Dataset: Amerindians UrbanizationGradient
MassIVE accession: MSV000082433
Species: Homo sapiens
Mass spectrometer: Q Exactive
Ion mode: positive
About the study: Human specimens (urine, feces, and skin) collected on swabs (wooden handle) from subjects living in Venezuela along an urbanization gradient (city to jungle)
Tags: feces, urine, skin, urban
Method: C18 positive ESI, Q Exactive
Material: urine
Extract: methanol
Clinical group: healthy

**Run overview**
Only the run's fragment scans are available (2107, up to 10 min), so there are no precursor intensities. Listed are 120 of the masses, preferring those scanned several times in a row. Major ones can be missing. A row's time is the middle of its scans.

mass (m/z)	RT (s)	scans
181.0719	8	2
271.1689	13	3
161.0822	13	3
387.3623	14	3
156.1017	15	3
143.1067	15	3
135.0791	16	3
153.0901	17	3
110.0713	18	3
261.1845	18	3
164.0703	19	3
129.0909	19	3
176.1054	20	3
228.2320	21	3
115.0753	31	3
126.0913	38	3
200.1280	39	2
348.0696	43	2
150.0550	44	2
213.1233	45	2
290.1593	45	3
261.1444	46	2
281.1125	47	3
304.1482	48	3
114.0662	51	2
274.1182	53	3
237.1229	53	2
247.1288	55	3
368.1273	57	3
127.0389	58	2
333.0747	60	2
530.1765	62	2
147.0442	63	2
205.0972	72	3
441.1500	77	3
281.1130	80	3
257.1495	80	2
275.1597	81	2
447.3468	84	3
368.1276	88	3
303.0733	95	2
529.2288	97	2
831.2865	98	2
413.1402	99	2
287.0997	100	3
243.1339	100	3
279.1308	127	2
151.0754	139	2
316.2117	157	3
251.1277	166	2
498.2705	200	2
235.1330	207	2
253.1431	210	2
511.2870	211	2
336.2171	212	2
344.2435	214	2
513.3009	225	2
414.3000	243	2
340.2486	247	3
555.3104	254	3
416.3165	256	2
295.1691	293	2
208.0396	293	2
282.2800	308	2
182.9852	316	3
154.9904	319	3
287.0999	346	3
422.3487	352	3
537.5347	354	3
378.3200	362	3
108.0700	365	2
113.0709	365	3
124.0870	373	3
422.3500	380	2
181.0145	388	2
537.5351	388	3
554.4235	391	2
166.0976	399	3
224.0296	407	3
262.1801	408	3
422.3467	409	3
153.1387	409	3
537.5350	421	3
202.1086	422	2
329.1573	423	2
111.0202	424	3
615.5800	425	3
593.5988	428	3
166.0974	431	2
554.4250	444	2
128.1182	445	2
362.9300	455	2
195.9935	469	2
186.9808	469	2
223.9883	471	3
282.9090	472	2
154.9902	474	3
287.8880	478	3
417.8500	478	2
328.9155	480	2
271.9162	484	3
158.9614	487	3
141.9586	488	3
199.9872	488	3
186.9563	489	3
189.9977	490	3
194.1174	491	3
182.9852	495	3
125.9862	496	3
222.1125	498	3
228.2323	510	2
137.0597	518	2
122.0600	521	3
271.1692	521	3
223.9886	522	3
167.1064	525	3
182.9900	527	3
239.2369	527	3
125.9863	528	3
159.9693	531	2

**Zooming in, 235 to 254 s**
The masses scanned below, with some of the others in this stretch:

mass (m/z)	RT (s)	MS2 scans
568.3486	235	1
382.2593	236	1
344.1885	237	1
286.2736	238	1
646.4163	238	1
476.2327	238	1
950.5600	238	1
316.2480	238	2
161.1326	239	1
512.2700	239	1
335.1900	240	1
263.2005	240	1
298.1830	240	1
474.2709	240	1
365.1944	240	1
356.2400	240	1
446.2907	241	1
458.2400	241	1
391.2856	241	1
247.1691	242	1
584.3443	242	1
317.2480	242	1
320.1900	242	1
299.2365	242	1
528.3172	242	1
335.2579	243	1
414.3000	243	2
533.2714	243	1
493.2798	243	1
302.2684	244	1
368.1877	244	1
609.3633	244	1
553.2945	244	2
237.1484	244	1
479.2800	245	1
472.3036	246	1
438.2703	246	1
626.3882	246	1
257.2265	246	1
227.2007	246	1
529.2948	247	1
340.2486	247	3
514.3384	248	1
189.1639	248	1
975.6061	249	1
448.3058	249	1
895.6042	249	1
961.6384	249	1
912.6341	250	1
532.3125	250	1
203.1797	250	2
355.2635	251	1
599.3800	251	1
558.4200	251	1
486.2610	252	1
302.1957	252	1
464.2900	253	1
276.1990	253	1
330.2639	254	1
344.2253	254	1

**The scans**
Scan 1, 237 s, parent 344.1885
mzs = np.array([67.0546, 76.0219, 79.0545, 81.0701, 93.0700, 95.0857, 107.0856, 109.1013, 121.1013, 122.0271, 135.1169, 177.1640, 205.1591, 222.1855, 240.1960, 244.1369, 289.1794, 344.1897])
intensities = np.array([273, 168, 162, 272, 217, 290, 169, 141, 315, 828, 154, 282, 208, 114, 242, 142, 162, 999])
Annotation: The ion is C17H30NO4S+. (p = 0.93). Class: Carboxylic acids and derivatives.
Assigned peaks: 344.1897 = precursor; 244.1369 = C12H22NO2S+; 240.1960 = C14H26NO2+; 222.1855 = C14H24NO+; 205.1591 = C14H21O+; 177.1640 = C13H21+; 135.1169 = C10H15+; 122.0271 = C3H8NO2S+; 121.1013 = C9H13+; 109.1013 = C8H13+; 107.0856 = C8H11+; 95.0857 = C7H11+; 93.0700 = C7H9+; 81.0701 = C6H9+; 79.0545 = C6H7+; 76.0219 = C2H6NS+; 67.0546 = C5H7+

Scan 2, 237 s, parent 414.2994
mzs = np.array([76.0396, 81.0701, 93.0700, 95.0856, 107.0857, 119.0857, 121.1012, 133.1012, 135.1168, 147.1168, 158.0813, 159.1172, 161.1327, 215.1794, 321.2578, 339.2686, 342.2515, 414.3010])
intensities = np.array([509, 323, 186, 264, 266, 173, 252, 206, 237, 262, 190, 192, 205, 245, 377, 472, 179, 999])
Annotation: The ion is C26H40NO3+. (p = 1.00). Class: Steroids and steroid derivatives.
Assigned peaks: 414.3010 = precursor; 339.2686 = C24H35O+; 321.2578 = C24H33+; 215.1794 = C16H23+; 161.1327 = C12H17+; 159.1172 = C12H15+; 158.0813 = C7H12NO3+; 147.1168 = C11H15+; 135.1168 = C10H15+; 133.1012 = C10H13+; 121.1012 = C9H13+; 119.0857 = C9H11+; 107.0857 = C8H11+; 95.0856 = C7H11+; 93.0700 = C7H9+; 81.0701 = C6H9+; 76.0396 = C2H6NO2+

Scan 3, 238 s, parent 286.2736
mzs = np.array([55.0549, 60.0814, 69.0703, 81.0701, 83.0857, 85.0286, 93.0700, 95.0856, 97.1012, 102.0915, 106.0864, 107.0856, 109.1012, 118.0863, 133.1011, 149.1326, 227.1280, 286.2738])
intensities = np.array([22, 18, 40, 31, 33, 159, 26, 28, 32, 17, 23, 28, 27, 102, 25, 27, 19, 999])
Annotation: Best ion formula, uncertain: C17H36NO2+. (p = 0.81).
Assigned peaks: 286.2738 = precursor; 149.1326 = C11H17+; 133.1011 = C10H13+; 118.0863 = C5H12NO2+; 109.1012 = C8H13+; 107.0856 = C8H11+; 106.0864 = C4H12NO2+; 102.0915 = C5H12NO+; 97.1012 = C7H13+; 95.0856 = C7H11+; 93.0700 = C7H9+; 85.0286 = C4H5O2+; 83.0857 = C6H11+; 81.0701 = C6H9+; 69.0703 = C5H9+; 60.0814 = C3H10N+; 55.0549 = C4H7+

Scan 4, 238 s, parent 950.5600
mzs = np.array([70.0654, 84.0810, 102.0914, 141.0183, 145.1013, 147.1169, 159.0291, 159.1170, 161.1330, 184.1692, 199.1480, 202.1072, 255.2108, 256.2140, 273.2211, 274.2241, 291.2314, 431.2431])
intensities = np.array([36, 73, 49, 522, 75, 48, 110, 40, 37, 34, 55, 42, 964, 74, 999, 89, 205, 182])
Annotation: Low-mass fragments fit 145.1013 C11H13+, 84.0810 C5H10N+.

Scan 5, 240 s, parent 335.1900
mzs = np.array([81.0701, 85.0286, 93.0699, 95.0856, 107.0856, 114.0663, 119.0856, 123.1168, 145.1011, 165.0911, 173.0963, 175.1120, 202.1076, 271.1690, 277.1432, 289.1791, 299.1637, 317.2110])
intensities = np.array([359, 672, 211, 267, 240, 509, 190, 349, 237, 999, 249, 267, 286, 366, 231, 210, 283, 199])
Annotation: Low-mass fragments fit 145.1011 C11H13+, 123.1168 C9H15+, 119.0856 C9H11+, 107.0856 C8H11+, 95.0856 C7H11+, 93.0699 C7H9+, 85.0286 C4H5O2+, 81.0701 C6H9+.

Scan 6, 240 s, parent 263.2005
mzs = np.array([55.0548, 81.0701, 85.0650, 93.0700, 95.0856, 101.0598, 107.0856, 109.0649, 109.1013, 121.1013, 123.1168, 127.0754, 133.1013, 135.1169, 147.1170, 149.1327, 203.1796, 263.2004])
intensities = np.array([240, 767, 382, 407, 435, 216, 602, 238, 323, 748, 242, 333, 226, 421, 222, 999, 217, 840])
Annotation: The ion is C17H27O2+. (p = 1.00).
Assigned peaks: 263.2004 = precursor; 203.1796 = C15H23+; 149.1327 = C11H17+; 147.1170 = C11H15+; 135.1169 = C10H15+; 133.1013 = C10H13+; 127.0754 = C7H11O2+; 123.1168 = C9H15+; 121.1013 = C9H13+; 109.1013 = C8H13+; 109.0649 = C7H9O+; 107.0856 = C8H11+; 101.0598 = C5H9O2+; 95.0856 = C7H11+; 93.0700 = C7H9+; 85.0650 = C5H9O+; 81.0701 = C6H9+; 55.0548 = C4H7+

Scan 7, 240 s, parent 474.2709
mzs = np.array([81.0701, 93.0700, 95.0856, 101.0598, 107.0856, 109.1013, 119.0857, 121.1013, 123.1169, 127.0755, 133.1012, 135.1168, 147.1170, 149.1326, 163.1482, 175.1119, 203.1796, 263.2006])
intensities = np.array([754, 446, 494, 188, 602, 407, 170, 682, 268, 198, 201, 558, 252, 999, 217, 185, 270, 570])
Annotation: Ion C23H40NO9+, likely [M+NH4]+ of C23H36O9; structure open. (p = 0.95).
Assigned peaks: 263.2006 = C17H27O2+; 203.1796 = C15H23+; 175.1119 = C12H15O+; 163.1482 = C12H19+; 149.1326 = C11H17+; 147.1170 = C11H15+; 135.1168 = C10H15+; 133.1012 = C10H13+; 127.0755 = C7H11O2+; 123.1169 = C9H15+; 121.1013 = C9H13+; 119.0857 = C9H11+; 109.1013 = C8H13+; 107.0856 = C8H11+; 101.0598 = C5H9O2+; 95.0856 = C7H11+; 93.0700 = C7H9+; 81.0701 = C6H9+

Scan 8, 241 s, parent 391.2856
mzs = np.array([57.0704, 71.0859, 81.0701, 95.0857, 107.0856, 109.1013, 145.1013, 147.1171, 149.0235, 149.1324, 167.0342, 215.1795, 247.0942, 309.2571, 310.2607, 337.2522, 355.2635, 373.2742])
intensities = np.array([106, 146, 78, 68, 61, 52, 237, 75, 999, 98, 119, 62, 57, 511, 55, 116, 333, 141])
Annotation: The ion is C24H39O4+. (p = 1.00). Class: Steroids and steroid derivatives.
Assigned peaks: 373.2742 = C24H37O3+; 355.2635 = C24H35O2+; 337.2522 = C24H33O+; 309.2571 = C23H33+; 215.1795 = C16H23+; 167.0342 = C8H7O4+; 149.1324 = C11H17+; 149.0235 = C8H5O3+; 147.1171 = C11H15+; 145.1013 = C11H13+; 109.1013 = C8H13+; 107.0856 = C8H11+; 95.0857 = C7H11+; 81.0701 = C6H9+; 71.0859 = C5H11+; 57.0704 = C4H9+

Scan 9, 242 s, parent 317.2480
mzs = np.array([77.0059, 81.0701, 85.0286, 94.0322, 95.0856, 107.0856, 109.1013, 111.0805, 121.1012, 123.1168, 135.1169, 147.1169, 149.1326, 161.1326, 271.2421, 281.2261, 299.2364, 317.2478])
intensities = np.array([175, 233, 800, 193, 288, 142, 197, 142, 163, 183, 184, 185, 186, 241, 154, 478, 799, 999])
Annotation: The ion is C21H33O2+. (p = 1.00).
Assigned peaks: 317.2478 = precursor; 299.2364 = C21H31O+; 281.2261 = C21H29+; 271.2421 = C20H31+; 161.1326 = C12H17+; 149.1326 = C11H17+; 147.1169 = C11H15+; 135.1169 = C10H15+; 123.1168 = C9H15+; 121.1012 = C9H13+; 111.0805 = C7H11O+; 109.1013 = C8H13+; 107.0856 = C8H11+; 95.0856 = C7H11+; 85.0286 = C4H5O2+; 81.0701 = C6H9+

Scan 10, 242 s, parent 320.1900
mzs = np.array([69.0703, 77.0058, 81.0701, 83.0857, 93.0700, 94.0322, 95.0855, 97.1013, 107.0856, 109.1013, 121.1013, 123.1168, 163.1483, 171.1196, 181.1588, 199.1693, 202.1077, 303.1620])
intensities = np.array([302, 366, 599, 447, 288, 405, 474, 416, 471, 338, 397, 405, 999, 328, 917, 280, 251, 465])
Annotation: Ion C15H30NO4S+, likely [M+H]+ of C15H29NO4S; structure open. (p = 0.94). Class: Carboxylic acids and derivatives.
Assigned peaks: 303.1620 = C15H27O4S+; 202.1077 = C9H16NO4+; 199.1693 = C12H23O2+; 181.1588 = C12H21O+; 171.1196 = C10H19S+; 163.1483 = C12H19+; 123.1168 = C9H15+; 121.1013 = C9H13+; 109.1013 = C8H13+; 107.0856 = C8H11+; 97.1013 = C7H13+; 95.0855 = C7H11+; 94.0322 = C2H8NOS+; 93.0700 = C7H9+; 83.0857 = C6H11+; 81.0701 = C6H9+; 77.0058 = C2H5OS+; 69.0703 = C5H9+
Structure candidates for C15H29NO4S [M+H]+, most likely first: CCCCCCCCCC(CC(=O)O)SCC(N)C(=O)O (in silico): 0.18; not listed: 0.82

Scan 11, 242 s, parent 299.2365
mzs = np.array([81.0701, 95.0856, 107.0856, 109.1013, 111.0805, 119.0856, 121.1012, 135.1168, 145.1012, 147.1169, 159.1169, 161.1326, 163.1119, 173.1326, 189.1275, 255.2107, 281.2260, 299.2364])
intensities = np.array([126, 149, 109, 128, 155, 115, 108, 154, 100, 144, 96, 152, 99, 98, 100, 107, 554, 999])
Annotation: The ion is C21H31O+. (p = 1.00).
Assigned peaks: 299.2364 = precursor; 281.2260 = C21H29+; 255.2107 = C19H27+; 189.1275 = C13H17O+; 173.1326 = C13H17+; 163.1119 = C11H15O+; 161.1326 = C12H17+; 159.1169 = C12H15+; 147.1169 = C11H15+; 145.1012 = C11H13+; 135.1168 = C10H15+; 121.1012 = C9H13+; 119.0856 = C9H11+; 111.0805 = C7H11O+; 109.1013 = C8H13+; 107.0856 = C8H11+; 95.0856 = C7H11+; 81.0701 = C6H9+

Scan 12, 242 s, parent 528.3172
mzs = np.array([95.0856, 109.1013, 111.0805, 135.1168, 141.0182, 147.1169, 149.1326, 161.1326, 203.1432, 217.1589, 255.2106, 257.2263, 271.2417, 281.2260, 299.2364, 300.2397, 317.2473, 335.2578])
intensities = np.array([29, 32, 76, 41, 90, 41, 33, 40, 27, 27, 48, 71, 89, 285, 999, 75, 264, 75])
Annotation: Ion C27H46NO9+, likely [M+NH4]+ of C27H42O9; structure open. (p = 0.93). Class: Steroids and steroid derivatives.
Assigned peaks: 335.2578 = C21H35O3+; 317.2473 = C21H33O2+; 299.2364 = C21H31O+; 281.2260 = C21H29+; 271.2417 = C20H31+; 257.2263 = C19H29+; 255.2106 = C19H27+; 161.1326 = C12H17+; 147.1169 = C11H15+; 141.0182 = C6H5O4+; 135.1168 = C10H15+; 111.0805 = C7H11O+

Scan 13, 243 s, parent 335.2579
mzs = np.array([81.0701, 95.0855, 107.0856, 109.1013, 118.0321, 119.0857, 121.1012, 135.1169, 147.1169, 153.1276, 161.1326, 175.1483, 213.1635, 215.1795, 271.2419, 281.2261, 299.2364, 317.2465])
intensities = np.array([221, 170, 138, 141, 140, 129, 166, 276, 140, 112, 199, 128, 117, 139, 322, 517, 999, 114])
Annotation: Tentatively 11-Keto-pregnanediol, CC(O)C1CCC2C3CCC4CC(O)CCC4(C)C3C(=O)CC12C or a related isomer (C21H34O3, [M+H]+). (p = 0.62). Class: Steroids and steroid derivatives.
Assigned peaks: 317.2465 = C21H33O2+; 299.2364 = C21H31O+; 281.2261 = C21H29+; 271.2419 = C20H31+; 215.1795 = C16H23+; 175.1483 = C13H19+; 161.1326 = C12H17+; 153.1276 = C10H17O+; 147.1169 = C11H15+; 135.1169 = C10H15+; 121.1012 = C9H13+; 119.0857 = C9H11+; 109.1013 = C8H13+; 107.0856 = C8H11+; 95.0855 = C7H11+; 81.0701 = C6H9+
Structure candidates for C21H34O3 [M+H]+, most likely first: 11-Keto-pregnanediol, CC(O)C1CCC2C3CCC4CC(O)CCC4(C)C3C(=O)CC12C: 0.10; not listed: 0.90

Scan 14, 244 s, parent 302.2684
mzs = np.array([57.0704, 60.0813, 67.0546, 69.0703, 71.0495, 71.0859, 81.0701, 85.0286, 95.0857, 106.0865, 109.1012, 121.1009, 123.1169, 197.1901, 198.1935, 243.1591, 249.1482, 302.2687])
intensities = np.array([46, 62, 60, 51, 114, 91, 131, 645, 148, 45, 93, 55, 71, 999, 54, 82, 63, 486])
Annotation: The ion is C17H36NO3+. (p = 0.95).
Assigned peaks: 302.2687 = precursor; 197.1901 = C13H25O+; 123.1169 = C9H15+; 121.1009 = C9H13+; 109.1012 = C8H13+; 106.0865 = C4H12NO2+; 95.0857 = C7H11+; 85.0286 = C4H5O2+; 81.0701 = C6H9+; 71.0859 = C5H11+; 71.0495 = C4H7O+; 69.0703 = C5H9+; 67.0546 = C5H7+; 60.0813 = C3H10N+; 57.0704 = C4H9+

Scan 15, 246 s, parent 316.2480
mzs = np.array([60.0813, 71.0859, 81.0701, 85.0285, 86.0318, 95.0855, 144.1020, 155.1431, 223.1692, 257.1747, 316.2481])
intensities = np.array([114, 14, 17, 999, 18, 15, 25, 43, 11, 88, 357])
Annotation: CAR 10:0, C17H33NO4, [M+H]+ (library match). Compound class: acylcarnitine.
Assigned peaks: 316.2481 = precursor; 257.1747 = C14H25O4+; 155.1431 = C10H19O+; 144.1020 = C7H14NO2+; 95.0855 = C7H11+; 85.0285 = C4H5O2+; 81.0701 = C6H9+; 71.0859 = C5H11+; 60.0813 = C3H10N+

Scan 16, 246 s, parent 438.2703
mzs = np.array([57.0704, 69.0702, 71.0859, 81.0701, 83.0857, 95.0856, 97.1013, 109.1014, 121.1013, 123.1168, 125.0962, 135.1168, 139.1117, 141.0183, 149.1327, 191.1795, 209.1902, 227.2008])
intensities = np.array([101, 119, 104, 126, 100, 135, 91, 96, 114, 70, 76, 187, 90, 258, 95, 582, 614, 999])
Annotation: Ion C20H40NO9+, likely [M+NH4]+ of C20H36O9; structure open. (p = 0.99). Class: Fatty Acyls.
Assigned peaks: 227.2008 = C14H27O2+; 209.1902 = C14H25O+; 191.1795 = C14H23+; 149.1327 = C11H17+; 141.0183 = C6H5O4+; 139.1117 = C9H15O+; 135.1168 = C10H15+; 125.0962 = C8H13O+; 123.1168 = C9H15+; 121.1013 = C9H13+; 109.1014 = C8H13+; 97.1013 = C7H13+; 95.0856 = C7H11+; 83.0857 = C6H11+; 81.0701 = C6H9+; 71.0859 = C5H11+; 69.0702 = C5H9+; 57.0704 = C4H9+

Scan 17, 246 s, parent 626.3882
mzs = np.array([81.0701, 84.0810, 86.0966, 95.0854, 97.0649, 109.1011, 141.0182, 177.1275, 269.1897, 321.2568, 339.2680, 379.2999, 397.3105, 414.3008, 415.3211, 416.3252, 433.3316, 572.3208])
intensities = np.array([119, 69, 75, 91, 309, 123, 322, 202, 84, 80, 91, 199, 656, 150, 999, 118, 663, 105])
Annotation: Ion C33H56NO10+, likely [M+NH4]+ of C33H52O10; structure open. (p = 0.92). Class: Steroids and steroid derivatives.
Assigned peaks: 433.3316 = C27H45O4+; 415.3211 = C27H43O3+; 414.3008 = C26H40NO3+; 397.3105 = C27H41O2+; 339.2680 = C24H35O+; 321.2568 = C24H33+; 269.1897 = C19H25O+; 177.1275 = C12H17O+; 141.0182 = C6H5O4+; 109.1011 = C8H13+; 97.0649 = C6H9O+; 95.0854 = C7H11+; 81.0701 = C6H9+

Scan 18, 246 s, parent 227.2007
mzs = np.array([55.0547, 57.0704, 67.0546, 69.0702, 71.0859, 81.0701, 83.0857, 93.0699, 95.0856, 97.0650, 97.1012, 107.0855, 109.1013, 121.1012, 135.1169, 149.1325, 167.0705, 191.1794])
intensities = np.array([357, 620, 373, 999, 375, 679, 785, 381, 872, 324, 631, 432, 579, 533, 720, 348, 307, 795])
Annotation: The ion is C14H27O2+. (p = 1.00).
Assigned peaks: 191.1794 = C14H23+; 149.1325 = C11H17+; 121.1012 = C9H13+; 109.1013 = C8H13+; 107.0855 = C8H11+; 97.1012 = C7H13+; 97.0650 = C6H9O+; 95.0856 = C7H11+; 93.0699 = C7H9+; 83.0857 = C6H11+; 81.0701 = C6H9+; 71.0859 = C5H11+; 69.0702 = C5H9+; 67.0546 = C5H7+; 57.0704 = C4H9+; 55.0547 = C4H7+

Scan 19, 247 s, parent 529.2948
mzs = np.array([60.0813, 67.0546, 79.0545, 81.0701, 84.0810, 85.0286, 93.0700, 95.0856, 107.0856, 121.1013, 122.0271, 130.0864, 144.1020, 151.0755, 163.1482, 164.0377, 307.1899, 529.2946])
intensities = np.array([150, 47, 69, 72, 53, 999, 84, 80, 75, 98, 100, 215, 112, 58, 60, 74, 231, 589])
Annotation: Best ion formula, uncertain: C26H45N2O7S+. Another ion of the same compound would help confirm this. (p = 0.65).
Assigned peaks: 529.2946 = precursor; 307.1899 = C18H27O4+; 164.0377 = C5H10NO3S+; 163.1482 = C12H19+; 151.0755 = C9H11O2+; 144.1020 = C7H14NO2+; 130.0864 = C6H12NO2+; 122.0271 = C3H8NO2S+; 121.1013 = C9H13+; 107.0856 = C8H11+; 95.0856 = C7H11+; 93.0700 = C7H9+; 85.0286 = C4H5O2+; 84.0810 = C5H10N+; 81.0701 = C6H9+; 79.0545 = C6H7+; 67.0546 = C5H7+; 60.0813 = C3H10N+

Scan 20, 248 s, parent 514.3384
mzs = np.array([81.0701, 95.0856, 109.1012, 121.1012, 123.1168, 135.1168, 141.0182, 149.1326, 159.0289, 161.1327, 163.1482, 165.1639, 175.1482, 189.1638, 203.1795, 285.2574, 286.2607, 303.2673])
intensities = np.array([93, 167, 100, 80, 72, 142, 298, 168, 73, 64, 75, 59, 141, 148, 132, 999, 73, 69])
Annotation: Tentatively Pregnanediol glucuronide, CC(O)C1CCC2C3CCC4CC(OC5OC(C(=O)O)C(O)C(O)C5O)CCC4(C)C3CCC12C or a related isomer (C27H44O8, [M+NH4]+). (p = 0.58). Class: Steroids and steroid derivatives.
Assigned peaks: 303.2673 = C21H35O+; 285.2574 = C21H33+; 203.1795 = C15H23+; 189.1638 = C14H21+; 175.1482 = C13H19+; 165.1639 = C12H21+; 163.1482 = C12H19+; 161.1327 = C12H17+; 159.0289 = C6H7O5+; 149.1326 = C11H17+; 141.0182 = C6H5O4+; 135.1168 = C10H15+; 123.1168 = C9H15+; 121.1012 = C9H13+; 109.1012 = C8H13+; 95.0856 = C7H11+; 81.0701 = C6H9+

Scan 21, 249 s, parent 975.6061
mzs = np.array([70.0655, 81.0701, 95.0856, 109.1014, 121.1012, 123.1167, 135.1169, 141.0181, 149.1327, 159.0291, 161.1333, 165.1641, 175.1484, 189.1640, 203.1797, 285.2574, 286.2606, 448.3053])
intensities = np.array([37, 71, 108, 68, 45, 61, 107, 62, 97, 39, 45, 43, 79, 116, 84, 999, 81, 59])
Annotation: Best ion formula, uncertain: C54H87O15+. Another ion of the same compound would help confirm this. (p = 0.65).
Assigned peaks: 285.2574 = C21H33+; 203.1797 = C15H23+; 189.1640 = C14H21+; 175.1484 = C13H19+; 165.1641 = C12H21+; 161.1333 = C12H17+; 149.1327 = C11H17+; 141.0181 = C6H5O4+; 135.1169 = C10H15+; 123.1167 = C9H15+; 121.1012 = C9H13+; 109.1014 = C8H13+; 95.0856 = C7H11+; 81.0701 = C6H9+

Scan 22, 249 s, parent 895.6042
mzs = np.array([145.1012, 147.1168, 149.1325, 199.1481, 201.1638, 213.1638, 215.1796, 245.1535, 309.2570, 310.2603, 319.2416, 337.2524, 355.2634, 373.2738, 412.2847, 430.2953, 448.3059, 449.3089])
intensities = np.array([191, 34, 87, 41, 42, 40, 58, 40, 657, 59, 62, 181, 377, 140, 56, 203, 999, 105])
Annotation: Best ion formula, uncertain: C52H83N2O10+. (p = 0.89). Class: Steroids and steroid derivatives.
Assigned peaks: 448.3059 = C26H42NO5+; 430.2953 = C26H40NO4+; 412.2847 = C26H38NO3+; 373.2738 = C24H37O3+; 355.2634 = C24H35O2+; 337.2524 = C24H33O+; 319.2416 = C24H31+; 309.2570 = C23H33+; 245.1535 = C16H21O2+; 215.1796 = C16H23+; 213.1638 = C16H21+; 201.1638 = C15H21+; 199.1481 = C15H19+; 149.1325 = C11H17+; 145.1012 = C11H13+

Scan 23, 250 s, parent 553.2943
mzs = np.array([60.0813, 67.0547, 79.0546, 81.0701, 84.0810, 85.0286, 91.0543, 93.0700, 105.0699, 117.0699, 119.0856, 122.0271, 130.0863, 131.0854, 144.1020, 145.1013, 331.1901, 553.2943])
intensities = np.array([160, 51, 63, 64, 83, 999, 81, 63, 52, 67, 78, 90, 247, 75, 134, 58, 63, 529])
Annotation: Low-mass fragments fit 145.1013 C11H13+, 131.0854 C10H11+, 119.0856 C9H11+, 117.0699 C9H9+, 105.0699 C8H9+, 93.0700 C7H9+, 91.0543 C7H7+, 85.0286 C4H5O2+, 84.0810 C5H10N+, 81.0701 C6H9+, 79.0546 C6H7+, 67.0547 C5H7+, 60.0813 C3H10N+. Commonly read as 85.0286 (the acylcarnitine marker), though other structures fit. Formula candidates: C28H45N2O7S+ 0.18.

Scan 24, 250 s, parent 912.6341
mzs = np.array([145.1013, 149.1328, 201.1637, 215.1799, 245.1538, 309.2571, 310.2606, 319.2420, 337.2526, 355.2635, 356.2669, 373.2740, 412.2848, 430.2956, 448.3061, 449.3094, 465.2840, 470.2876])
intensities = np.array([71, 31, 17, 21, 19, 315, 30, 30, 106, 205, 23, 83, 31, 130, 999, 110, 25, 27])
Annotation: Ion C52H86N3O10+, likely [2M+NH4]+ of C26H41NO5; structure open. (p = 0.84). Class: Steroids and steroid derivatives. Another ion of the same compound would help confirm this.
Assigned peaks: 448.3061 = C26H42NO5+; 430.2956 = C26H40NO4+; 373.2740 = C24H37O3+; 355.2635 = C24H35O2+; 337.2526 = C24H33O+; 309.2571 = C23H33+; 145.1013 = C11H13+

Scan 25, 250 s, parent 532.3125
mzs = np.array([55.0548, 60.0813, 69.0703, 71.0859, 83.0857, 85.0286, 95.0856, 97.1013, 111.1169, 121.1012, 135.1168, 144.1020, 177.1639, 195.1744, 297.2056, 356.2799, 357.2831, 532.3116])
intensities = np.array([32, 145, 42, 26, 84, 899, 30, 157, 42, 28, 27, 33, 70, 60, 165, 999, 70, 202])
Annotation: Best ion formula, uncertain: C26H46NO10+. (p = 0.74).
Assigned peaks: 532.3116 = precursor; 356.2799 = C20H38NO4+; 297.2056 = C17H29O4+; 195.1744 = C13H23O+; 177.1639 = C13H21+; 111.1169 = C8H15+; 97.1013 = C7H13+; 85.0286 = C4H5O2+; 83.0857 = C6H11+; 69.0703 = C5H9+; 60.0813 = C3H10N+

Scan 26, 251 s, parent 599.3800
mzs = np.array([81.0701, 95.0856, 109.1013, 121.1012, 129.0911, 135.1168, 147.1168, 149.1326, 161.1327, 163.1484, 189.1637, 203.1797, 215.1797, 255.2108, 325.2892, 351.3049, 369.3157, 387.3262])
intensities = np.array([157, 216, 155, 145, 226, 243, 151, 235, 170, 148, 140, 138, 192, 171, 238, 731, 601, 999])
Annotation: Ion C32H55O10+, likely [M+H]+ of C32H54O10; structure open. (p = 0.80). Class: Steroids and steroid derivatives.
Assigned peaks: 387.3262 = C26H43O2+; 369.3157 = C26H41O+; 325.2892 = C24H37+; 255.2108 = C19H27+; 215.1797 = C16H23+; 203.1797 = C15H23+; 189.1637 = C14H21+; 163.1484 = C12H19+; 161.1327 = C12H17+; 149.1326 = C11H17+; 147.1168 = C11H15+; 135.1168 = C10H15+; 129.0911 = C7H13O2+; 121.1012 = C9H13+; 109.1013 = C8H13+; 95.0856 = C7H11+; 81.0701 = C6H9+

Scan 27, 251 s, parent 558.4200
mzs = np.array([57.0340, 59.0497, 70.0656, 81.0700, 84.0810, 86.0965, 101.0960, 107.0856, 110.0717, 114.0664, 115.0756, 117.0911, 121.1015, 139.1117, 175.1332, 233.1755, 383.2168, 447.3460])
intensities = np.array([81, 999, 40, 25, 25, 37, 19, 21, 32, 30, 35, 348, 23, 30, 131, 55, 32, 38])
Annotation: Likely PPG (9), CC(O)COC(C)COC(C)COC(C)COC(C)COC(C)COC(C)COC(C)COC(C)CO (C27H56O10, [M+NH4]+). (p = 0.88). Class: Organooxygen compounds.
Assigned peaks: 233.1755 = C12H25O4+; 175.1332 = C9H19O3+; 117.0911 = C6H13O2+; 59.0497 = C3H7O+; 57.0340 = C3H5O+
Structure candidates for C27H56O10 [M+NH4]+, most likely first: PPG (9), CC(O)COC(C)COC(C)COC(C)COC(C)COC(C)COC(C)COC(C)COC(C)CO: 0.88; not listed: 0.12

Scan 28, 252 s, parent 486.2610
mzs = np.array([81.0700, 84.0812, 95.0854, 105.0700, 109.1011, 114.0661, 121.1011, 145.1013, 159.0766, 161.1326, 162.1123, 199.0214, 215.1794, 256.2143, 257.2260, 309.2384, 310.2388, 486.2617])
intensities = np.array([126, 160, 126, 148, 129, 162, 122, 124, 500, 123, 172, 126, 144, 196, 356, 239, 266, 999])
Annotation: Ion C26H41KNO5+, likely [M+K]+ of C26H41NO5; structure open. Another ion of the same compound would help confirm this. (p = 0.76).
Assigned peaks: 486.2617 = precursor; 310.2388 = C18H32NO3+; 257.2260 = C19H29+; 215.1794 = C16H23+; 162.1123 = C7H16NO3+; 161.1326 = C12H17+; 145.1013 = C11H13+; 121.1011 = C9H13+; 109.1011 = C8H13+; 105.0700 = C8H9+; 95.0854 = C7H11+; 84.0812 = C5H10N+; 81.0700 = C6H9+

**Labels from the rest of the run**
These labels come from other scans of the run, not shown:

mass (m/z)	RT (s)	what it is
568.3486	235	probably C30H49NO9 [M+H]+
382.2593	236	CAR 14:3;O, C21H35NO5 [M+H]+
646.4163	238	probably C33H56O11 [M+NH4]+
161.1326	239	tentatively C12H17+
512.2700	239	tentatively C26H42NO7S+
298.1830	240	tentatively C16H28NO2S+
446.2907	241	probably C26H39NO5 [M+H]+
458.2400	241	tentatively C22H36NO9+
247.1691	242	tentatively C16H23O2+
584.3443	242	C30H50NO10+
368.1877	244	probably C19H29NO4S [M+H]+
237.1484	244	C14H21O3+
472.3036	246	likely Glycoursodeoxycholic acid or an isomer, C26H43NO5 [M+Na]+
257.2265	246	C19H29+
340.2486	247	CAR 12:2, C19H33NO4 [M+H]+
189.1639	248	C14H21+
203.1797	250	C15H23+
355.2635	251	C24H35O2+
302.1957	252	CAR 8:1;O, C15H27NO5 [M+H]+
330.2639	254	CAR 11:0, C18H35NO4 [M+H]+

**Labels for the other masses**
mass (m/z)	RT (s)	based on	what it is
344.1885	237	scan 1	C17H30NO4S+
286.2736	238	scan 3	tentatively C17H36NO2+
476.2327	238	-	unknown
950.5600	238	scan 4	unknown
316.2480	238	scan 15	putatively CAR 10:0, C17H33NO4 [M+H]+
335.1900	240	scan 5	unknown
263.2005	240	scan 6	C17H27O2+
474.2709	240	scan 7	probably C23H36O9 [M+NH4]+
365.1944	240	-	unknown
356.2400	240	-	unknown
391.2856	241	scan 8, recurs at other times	C24H39O4+ (perhaps background, or a peak's tail)
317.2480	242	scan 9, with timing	probably [M+H-H2O]+ of the molecule that gives 335.2579 (tentatively 11-Keto-pregnanediol or an isomer)
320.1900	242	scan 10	probably C15H29NO4S [M+H]+
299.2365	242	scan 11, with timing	probably [M+H-2H2O]+ of the molecule that gives 335.2579 (tentatively 11-Keto-pregnanediol or an isomer)
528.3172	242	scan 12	probably C27H42O9 [M+NH4]+
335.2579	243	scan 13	tentatively 11-Keto-pregnanediol or an isomer, C21H34O3 [M+H]+
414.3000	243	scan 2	C26H40NO3+
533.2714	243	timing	probably [M+Na]+ of the molecule that gives 528.3172 (C27H42O9)
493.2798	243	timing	probably [M+H-H2O]+ of the molecule that gives 528.3172 (C27H42O9)
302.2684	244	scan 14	C17H36NO3+
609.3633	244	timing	probably [M+H]+ of the molecule that gives 626.3882 (C33H52O10)
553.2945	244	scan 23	unknown
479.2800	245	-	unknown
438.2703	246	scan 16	probably C20H36O9 [M+NH4]+
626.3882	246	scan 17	probably C33H52O10 [M+NH4]+
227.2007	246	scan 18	C14H27O2+
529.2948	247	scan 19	tentatively C26H45N2O7S+
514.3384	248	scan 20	tentatively Pregnanediol glucuronide or an isomer, C27H44O8 [M+NH4]+
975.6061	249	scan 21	tentatively C54H87O15+
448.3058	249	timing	probably [M+H]+ of the molecule that gives 486.2610 (C26H41NO5)
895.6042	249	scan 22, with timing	probably [2M+H]+ of the molecule that gives 486.2610 (C26H41NO5)
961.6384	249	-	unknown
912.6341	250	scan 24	probably C26H41NO5 [2M+NH4]+
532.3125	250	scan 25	tentatively C26H46NO10+
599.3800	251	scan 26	probably C32H54O10 [M+H]+
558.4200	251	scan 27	likely PPG (9), C27H56O10 [M+NH4]+, usually a lab contaminant
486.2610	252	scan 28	probably C26H41NO5 [M+K]+
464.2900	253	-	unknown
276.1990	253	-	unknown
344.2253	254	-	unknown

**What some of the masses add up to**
- At 242 s, 3 masses probably come from one molecule, C27H42O9: 528.3172 [M+NH4]+, 533.2714 [M+Na]+ and 493.2798 [M+H-H2O]+.
- At 243 s, 3 masses probably come from one molecule, tentatively 11-Keto-pregnanediol or an isomer (C21H34O3): 335.2579 [M+H]+, 317.2480 [M+H-H2O]+ and 299.2365 [M+H-2H2O]+.
- At 246 s, 2 masses probably come from one molecule, C33H52O10: 626.3882 [M+NH4]+ and 609.3633 [M+H]+.
- At 252 s, 3 masses probably come from one molecule, C26H41NO5: 486.2610 [M+K]+, 448.3058 [M+H]+ and 895.6042 [2M+H]+.